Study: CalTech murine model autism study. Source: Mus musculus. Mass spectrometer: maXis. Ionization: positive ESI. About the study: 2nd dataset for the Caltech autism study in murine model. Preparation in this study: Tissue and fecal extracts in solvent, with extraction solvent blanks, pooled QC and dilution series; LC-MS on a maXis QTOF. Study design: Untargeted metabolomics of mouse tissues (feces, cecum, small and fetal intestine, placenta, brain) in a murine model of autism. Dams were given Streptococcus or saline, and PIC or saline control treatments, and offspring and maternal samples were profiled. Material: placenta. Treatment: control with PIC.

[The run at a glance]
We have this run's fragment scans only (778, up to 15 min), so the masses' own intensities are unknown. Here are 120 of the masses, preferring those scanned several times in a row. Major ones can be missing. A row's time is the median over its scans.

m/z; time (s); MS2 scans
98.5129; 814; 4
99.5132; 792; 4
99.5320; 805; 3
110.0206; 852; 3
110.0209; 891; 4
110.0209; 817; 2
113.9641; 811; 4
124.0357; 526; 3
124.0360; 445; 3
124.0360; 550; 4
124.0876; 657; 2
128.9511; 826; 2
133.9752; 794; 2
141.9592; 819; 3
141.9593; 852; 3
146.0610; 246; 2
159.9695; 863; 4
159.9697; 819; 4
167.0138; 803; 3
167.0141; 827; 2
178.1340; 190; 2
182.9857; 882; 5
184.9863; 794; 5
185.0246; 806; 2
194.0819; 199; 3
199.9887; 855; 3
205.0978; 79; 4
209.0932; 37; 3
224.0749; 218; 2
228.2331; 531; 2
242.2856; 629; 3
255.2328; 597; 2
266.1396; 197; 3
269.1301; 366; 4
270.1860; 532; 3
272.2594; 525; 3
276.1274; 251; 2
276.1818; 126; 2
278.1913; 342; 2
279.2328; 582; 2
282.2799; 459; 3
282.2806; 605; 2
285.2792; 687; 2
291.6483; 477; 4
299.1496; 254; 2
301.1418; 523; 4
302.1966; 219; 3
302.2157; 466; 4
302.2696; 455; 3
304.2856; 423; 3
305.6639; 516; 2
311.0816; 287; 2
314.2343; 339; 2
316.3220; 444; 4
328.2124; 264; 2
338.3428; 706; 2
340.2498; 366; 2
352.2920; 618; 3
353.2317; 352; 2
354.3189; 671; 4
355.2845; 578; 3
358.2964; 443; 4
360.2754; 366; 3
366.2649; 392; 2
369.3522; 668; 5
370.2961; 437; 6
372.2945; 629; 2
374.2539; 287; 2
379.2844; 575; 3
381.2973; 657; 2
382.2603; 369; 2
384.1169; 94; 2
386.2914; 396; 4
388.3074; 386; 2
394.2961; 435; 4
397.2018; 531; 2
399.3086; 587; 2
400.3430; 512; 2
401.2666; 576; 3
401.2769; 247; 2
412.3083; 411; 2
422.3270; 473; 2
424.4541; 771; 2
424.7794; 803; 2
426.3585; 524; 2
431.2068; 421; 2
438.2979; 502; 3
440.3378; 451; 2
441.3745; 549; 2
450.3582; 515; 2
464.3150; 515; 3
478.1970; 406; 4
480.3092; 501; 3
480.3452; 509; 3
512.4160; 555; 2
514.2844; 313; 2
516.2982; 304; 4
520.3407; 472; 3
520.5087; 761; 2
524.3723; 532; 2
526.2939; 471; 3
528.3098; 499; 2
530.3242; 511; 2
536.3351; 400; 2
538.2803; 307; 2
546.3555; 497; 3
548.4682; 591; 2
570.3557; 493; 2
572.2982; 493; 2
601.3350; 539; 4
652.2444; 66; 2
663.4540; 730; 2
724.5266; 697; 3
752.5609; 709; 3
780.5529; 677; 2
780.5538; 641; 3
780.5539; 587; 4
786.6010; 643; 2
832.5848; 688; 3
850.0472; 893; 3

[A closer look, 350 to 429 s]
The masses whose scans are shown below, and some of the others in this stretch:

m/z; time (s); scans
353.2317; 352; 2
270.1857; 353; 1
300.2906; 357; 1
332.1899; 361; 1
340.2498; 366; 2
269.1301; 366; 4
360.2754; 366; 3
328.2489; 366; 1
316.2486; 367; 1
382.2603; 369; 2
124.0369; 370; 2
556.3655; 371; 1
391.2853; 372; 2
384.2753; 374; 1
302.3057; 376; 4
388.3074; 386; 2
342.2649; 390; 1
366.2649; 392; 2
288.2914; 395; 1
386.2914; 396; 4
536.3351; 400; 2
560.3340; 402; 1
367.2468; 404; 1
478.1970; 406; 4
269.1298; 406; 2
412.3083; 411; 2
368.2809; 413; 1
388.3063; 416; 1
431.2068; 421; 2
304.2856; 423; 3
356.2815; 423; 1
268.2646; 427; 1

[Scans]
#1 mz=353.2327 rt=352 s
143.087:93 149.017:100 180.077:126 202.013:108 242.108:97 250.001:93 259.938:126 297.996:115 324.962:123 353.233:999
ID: Best ion formula, uncertain: C20H33O5+.

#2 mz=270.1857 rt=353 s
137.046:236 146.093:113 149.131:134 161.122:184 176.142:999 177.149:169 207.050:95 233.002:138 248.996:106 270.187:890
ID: Best ion formula, uncertain: C18H24NO+. The call may need more than this one scan.

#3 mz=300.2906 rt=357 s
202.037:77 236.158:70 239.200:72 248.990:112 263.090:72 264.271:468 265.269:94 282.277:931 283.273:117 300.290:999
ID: Ion formula C18H38NO2+; adduct and structure open.

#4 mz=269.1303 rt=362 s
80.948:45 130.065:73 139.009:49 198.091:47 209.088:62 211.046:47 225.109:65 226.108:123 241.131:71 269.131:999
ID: Best ion formula, uncertain: C16H17N2O2+. This scan alone may not settle the call.

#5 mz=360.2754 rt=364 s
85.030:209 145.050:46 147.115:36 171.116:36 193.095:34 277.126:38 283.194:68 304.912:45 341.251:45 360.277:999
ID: Best ion formula, uncertain: C19H38NO5+. This scan alone may not settle the call.

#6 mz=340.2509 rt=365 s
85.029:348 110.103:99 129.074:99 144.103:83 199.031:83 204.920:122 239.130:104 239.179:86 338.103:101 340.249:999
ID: Best ion formula, uncertain: C19H34NO4+. This scan alone may not settle the call.

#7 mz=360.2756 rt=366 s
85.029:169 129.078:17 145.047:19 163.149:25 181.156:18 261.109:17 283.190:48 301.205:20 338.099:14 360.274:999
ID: [M+H]+ of CAR 12:0;O, C19H37NO5 (rule-based lipid annotation). Only the carbons, unsaturation and extra oxygens of the chain are known.
Peak formulas, by exact mass:
360.274: C19H38NO5+ (precursor)
163.149: C12H19+
85.029: C4H5O2+

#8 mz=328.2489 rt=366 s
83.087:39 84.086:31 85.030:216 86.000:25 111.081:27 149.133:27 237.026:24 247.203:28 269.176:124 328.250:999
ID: Ion formula C18H34NO4+; adduct and structure open.

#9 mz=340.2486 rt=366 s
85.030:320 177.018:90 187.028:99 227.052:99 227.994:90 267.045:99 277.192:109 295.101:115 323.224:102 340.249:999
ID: Best ion formula, uncertain: C19H34NO4+.

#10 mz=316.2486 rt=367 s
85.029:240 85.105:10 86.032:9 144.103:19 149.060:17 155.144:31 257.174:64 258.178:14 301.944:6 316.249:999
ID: [M+H]+ of CAR 10:0, C17H33NO4 (rule-based lipid annotation). Branching and the place of the chain on the backbone are not determined.
Peak formulas, by exact mass:
316.249: C17H34NO4+ (precursor)
257.174: C14H25O4+ (loss of C3H9N)
155.144: C10H19O+
149.060: C9H9O2+
144.103: C7H14NO2+
85.029: C4H5O2+

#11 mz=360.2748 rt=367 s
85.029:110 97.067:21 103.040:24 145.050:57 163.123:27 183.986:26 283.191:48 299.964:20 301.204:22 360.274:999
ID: Best ion formula, uncertain: C19H38NO5+.

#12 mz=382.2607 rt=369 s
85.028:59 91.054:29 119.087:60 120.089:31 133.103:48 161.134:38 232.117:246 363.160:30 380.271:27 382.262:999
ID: Comes out with scan 7, and the two masses fit one molecule, C19H37NO5, as [M+H]+ there and [M+Na]+ here. Going by this scan only: Best ion formula, uncertain: C21H36NO5+. This scan alone may not settle the call.

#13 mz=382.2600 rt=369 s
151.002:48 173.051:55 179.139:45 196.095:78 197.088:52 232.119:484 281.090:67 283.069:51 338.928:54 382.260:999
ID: Elutes with scan 7, and the two masses fit one molecule, C19H37NO5, as [M+H]+ there and [M+Na]+ here. From this scan alone: Best ion formula, uncertain: C21H36NO5+. This scan alone may not settle the call.
Peak formulas, by exact mass:
382.260: C21H36NO5+ (precursor)
232.119: C10H18NO5+

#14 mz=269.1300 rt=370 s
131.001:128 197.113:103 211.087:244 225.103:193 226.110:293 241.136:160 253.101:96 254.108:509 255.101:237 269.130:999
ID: Best ion formula, uncertain: C16H17N2O2+.

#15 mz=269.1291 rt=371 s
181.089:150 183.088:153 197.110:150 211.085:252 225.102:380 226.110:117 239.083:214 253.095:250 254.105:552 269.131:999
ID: Ion C16H17N2O2+, likely [M+H]+ of C16H16N2O2; structure open.

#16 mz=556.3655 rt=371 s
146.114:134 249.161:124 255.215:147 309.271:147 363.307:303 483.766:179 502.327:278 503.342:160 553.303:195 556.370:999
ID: No confident match or formula.

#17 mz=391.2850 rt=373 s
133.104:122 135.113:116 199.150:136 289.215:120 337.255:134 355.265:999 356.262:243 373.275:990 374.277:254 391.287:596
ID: Ion formula C24H39O4+; adduct and structure open. Class: Steroids and steroid derivatives.
Peak formulas, by exact mass:
391.287: C24H39O4+ (precursor)
373.275: C24H37O3+ (loss of H2O)
355.265: C24H35O2+ (loss of 2 H2O)
337.255: C24H33O+ (loss of 3 H2O)

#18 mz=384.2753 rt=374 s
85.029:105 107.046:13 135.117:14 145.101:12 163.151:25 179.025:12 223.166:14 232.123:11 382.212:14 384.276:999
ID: Best ion formula, uncertain: C21H38NO5+. Class: Fatty Acyls.
Peak formulas, by exact mass:
384.276: C21H38NO5+ (precursor)
145.101: C11H13+
135.117: C10H15+
85.029: C4H5O2+

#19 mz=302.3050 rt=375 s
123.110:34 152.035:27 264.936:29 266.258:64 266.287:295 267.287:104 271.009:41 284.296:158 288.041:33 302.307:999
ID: Ion C18H40NO2+, likely [M+H]+ of C18H39NO2; structure open.
Peak formulas, by exact mass:
302.307: C18H40NO2+ (precursor)
284.296: C18H38NO+ (loss of H2O)
266.287: C18H36N+ (loss of 2 H2O)

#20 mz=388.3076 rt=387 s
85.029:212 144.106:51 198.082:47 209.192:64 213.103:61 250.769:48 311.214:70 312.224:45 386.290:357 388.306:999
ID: Best ion formula, uncertain: C21H42NO5+. This scan alone may not settle the call.

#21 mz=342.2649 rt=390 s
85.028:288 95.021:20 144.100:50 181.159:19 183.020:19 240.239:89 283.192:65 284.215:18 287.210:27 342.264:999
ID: Ion formula C19H36NO4+; adduct and structure open. Class: Fatty Acyls.
Peak formulas, by exact mass:
342.264: C19H36NO4+ (precursor)
283.192: C16H27O4+ (loss of C3H9N)
181.159: C12H21O+
85.028: C4H5O2+

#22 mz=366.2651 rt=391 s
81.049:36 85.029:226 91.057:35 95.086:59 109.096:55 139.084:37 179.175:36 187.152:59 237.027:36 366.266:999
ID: Best ion formula, uncertain: C21H36NO4+.

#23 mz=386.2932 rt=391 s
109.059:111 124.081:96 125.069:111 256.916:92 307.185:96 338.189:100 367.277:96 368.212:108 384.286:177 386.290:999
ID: Best ion formula, uncertain: C21H40NO5+. This scan alone may not settle the call.

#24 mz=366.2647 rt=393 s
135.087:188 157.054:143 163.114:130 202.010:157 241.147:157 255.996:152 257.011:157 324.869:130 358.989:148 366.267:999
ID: Best ion formula, uncertain: C21H36NO4+. This scan alone may not settle the call. Some main peaks are unassigned, so the spectrum may be mixed.

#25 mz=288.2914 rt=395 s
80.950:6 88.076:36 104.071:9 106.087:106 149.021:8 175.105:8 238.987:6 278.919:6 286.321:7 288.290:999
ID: Ion formula C17H38NO2+; adduct and structure open.
Peak formulas, by exact mass:
288.290: C17H38NO2+ (precursor)
106.087: C4H12NO2+
104.071: C4H10NO2+
88.076: C4H10NO+

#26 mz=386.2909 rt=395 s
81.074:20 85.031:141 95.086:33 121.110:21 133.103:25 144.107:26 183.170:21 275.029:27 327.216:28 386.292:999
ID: Best ion formula, uncertain: C21H40NO5+.

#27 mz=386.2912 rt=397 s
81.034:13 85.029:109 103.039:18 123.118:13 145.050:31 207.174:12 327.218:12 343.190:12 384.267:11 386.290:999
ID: Best ion formula, uncertain: C21H40NO5+. Class: Fatty Acyls.
Peak formulas, by exact mass:
386.290: C21H40NO5+ (precursor)
327.218: C18H31O5+ (loss of C3H9N)
207.174: C14H23O+
145.050: C6H9O4+
123.118: C9H15+
103.039: C4H7O3+
85.029: C4H5O2+
81.034: C5H5O+

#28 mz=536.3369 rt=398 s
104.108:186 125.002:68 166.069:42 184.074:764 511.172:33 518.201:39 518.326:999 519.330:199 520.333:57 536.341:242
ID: Ion C26H51NO8P+, likely [M+H]+ of C26H50NO8P; structure open. Class: Glycerophospholipids.
Peak formulas, by exact mass:
536.341: C26H51NO8P+ (precursor)
518.326: C26H49NO7P+ (loss of H2O)
184.074: C5H15NO4P+
104.108: C5H14NO+

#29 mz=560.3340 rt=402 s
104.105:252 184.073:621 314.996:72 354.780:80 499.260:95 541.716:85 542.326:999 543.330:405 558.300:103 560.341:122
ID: Ion formula C28H51NO8P+; adduct and structure open. This scan alone may not settle the call.

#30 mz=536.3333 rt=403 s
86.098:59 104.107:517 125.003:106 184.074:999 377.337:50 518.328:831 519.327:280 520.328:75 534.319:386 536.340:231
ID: Ion C26H51NO8P+, likely [M+H]+ of C26H50NO8P; structure open. Class: Glycerophospholipids.
Peak formulas, by exact mass:
536.340: C26H51NO8P+ (precursor)
518.328: C26H49NO7P+ (loss of H2O)
184.074: C5H15NO4P+
104.107: C5H14NO+

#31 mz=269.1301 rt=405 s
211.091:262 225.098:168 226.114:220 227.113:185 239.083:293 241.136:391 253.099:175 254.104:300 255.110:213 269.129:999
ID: Best ion formula, uncertain: C16H17N2O2+. This scan alone may not settle the call.

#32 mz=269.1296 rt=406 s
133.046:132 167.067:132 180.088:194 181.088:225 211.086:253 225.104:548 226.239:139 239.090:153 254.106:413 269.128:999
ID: Ion C16H17N2O2+, likely [M+H]+ of C16H16N2O2; structure open.

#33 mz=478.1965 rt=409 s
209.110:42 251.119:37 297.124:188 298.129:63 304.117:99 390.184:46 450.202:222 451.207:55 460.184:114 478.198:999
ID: Best ion formula, uncertain: C26H28N3O6+.
Peak formulas, by exact mass:
478.198: C26H28N3O6+ (precursor)
450.202: C25H28N3O5+ (loss of CO)
390.184: C23H24N3O3+ (loss of C3H4O3)
297.124: C17H17N2O3+
251.119: C16H15N2O+

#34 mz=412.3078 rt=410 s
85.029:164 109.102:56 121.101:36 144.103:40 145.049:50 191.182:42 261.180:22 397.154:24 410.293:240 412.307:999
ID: acylcarnitine; CAR 16:2;O; C23H41NO5; [M+H]+. Only the carbons, unsaturation and extra oxygens of the chain are known.
Peak formulas, by exact mass:
412.307: C23H42NO5+ (precursor)
144.103: C7H14NO2+
121.101: C9H13+
109.102: C8H13+
85.029: C4H5O2+

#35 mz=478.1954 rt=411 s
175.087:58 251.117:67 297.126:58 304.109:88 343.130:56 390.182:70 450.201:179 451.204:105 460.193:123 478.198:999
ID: Neutral losses: CO to 450.201.

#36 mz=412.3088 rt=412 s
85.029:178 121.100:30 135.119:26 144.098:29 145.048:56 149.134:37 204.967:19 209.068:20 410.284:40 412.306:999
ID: Ion formula C23H42NO5+; adduct and structure open. This scan alone may not settle the call.

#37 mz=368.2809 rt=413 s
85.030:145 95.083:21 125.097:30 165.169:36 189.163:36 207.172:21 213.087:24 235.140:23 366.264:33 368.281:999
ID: Ion formula C21H38NO4+; adduct and structure open.

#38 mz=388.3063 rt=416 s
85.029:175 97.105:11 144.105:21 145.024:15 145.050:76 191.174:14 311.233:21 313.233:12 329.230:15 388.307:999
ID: Best ion formula, uncertain: C21H42NO5+. Class: Fatty Acyls.
Peak formulas, by exact mass:
388.307: C21H42NO5+ (precursor)
145.050: C6H9O4+
85.029: C4H5O2+

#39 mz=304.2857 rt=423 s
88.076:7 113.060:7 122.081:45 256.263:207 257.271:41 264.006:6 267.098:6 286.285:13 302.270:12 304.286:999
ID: [M+H]+ of C17H37NO3; a weak lead is N,N-bis(2-hydroxyethyl)tridecan-1-amine oxide, CCCCCCCCCCCCC[N+]([O-])(CCO)CCO or something close to it. Class: Organonitrogen compounds.
Ranked candidates for C17H37NO3 [M+H]+:
0.39 N,N-bis(2-hydroxyethyl)tridecan-1-amine oxide, CCCCCCCCCCCCC[N+]([O-])(CCO)CCO
0.61 something else
Peak formulas, by exact mass:
304.286: C17H38NO3+ (precursor)
256.263: C16H34NO+ (loss of CH4O2)

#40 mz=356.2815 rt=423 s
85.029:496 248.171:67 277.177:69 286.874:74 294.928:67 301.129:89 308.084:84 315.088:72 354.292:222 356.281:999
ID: Best ion formula, uncertain: C20H38NO4+. This scan alone may not settle the call.

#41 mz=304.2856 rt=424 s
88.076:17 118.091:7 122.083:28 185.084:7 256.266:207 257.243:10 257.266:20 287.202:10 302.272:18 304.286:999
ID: Best ion formula, uncertain: C17H38NO3+. This scan alone may not settle the call.
Peak formulas, by exact mass:
304.286: C17H38NO3+ (precursor)
256.266: C16H34NO+ (loss of CH4O2)
88.076: C4H10NO+

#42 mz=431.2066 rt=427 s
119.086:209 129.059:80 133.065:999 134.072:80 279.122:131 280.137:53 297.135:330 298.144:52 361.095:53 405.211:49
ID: Best ion formula, uncertain: C24H31O7+.
Peak formulas, by exact mass:
297.135: C15H21O6+
279.122: C15H19O5+
133.065: C9H9O+
119.086: C9H11+

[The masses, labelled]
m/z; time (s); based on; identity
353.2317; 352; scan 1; tentatively C20H33O5+
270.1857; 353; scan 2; tentatively C18H24NO+
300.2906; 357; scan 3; probably C18H38NO2+
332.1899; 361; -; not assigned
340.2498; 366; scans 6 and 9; tentatively C19H34NO4+
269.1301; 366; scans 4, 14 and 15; probably C16H16N2O2 [M+H]+
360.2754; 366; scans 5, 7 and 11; CAR 12:0;O, C19H37NO5 [M+H]+
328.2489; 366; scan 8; probably C18H34NO4+
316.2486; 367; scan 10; CAR 10:0, C17H33NO4 [M+H]+
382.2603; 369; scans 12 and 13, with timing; tentatively C21H36NO5+, though it may just be [M+Na]+ of the molecule that gives 360.2754 (CAR 12:0;O)
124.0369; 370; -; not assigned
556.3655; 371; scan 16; not assigned
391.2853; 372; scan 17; C24H39O4+
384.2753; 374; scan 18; tentatively C21H38NO5+
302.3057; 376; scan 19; probably C18H39NO2 [M+H]+
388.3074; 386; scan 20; tentatively C21H42NO5+
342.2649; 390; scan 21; C19H36NO4+
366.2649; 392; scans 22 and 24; tentatively C21H36NO4+
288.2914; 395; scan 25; C17H38NO2+
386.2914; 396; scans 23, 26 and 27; tentatively C21H40NO5+
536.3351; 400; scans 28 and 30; probably C26H50NO8P [M+H]+
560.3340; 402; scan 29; probably C28H51NO8P+
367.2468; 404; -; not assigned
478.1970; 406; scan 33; tentatively C26H28N3O6+
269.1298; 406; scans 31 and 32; probably C16H16N2O2 [M+H]+
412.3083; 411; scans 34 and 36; CAR 16:2;O, C23H41NO5 [M+H]+
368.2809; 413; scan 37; probably C21H38NO4+
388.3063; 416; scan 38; tentatively C21H42NO5+
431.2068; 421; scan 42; tentatively C24H31O7+
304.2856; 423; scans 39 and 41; tentatively N,N-bis(2-hydroxyethyl)tridecan-1-amine oxide or an isomer, C17H37NO3 [M+H]+, usually a lab contaminant
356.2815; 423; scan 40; tentatively C20H38NO4+
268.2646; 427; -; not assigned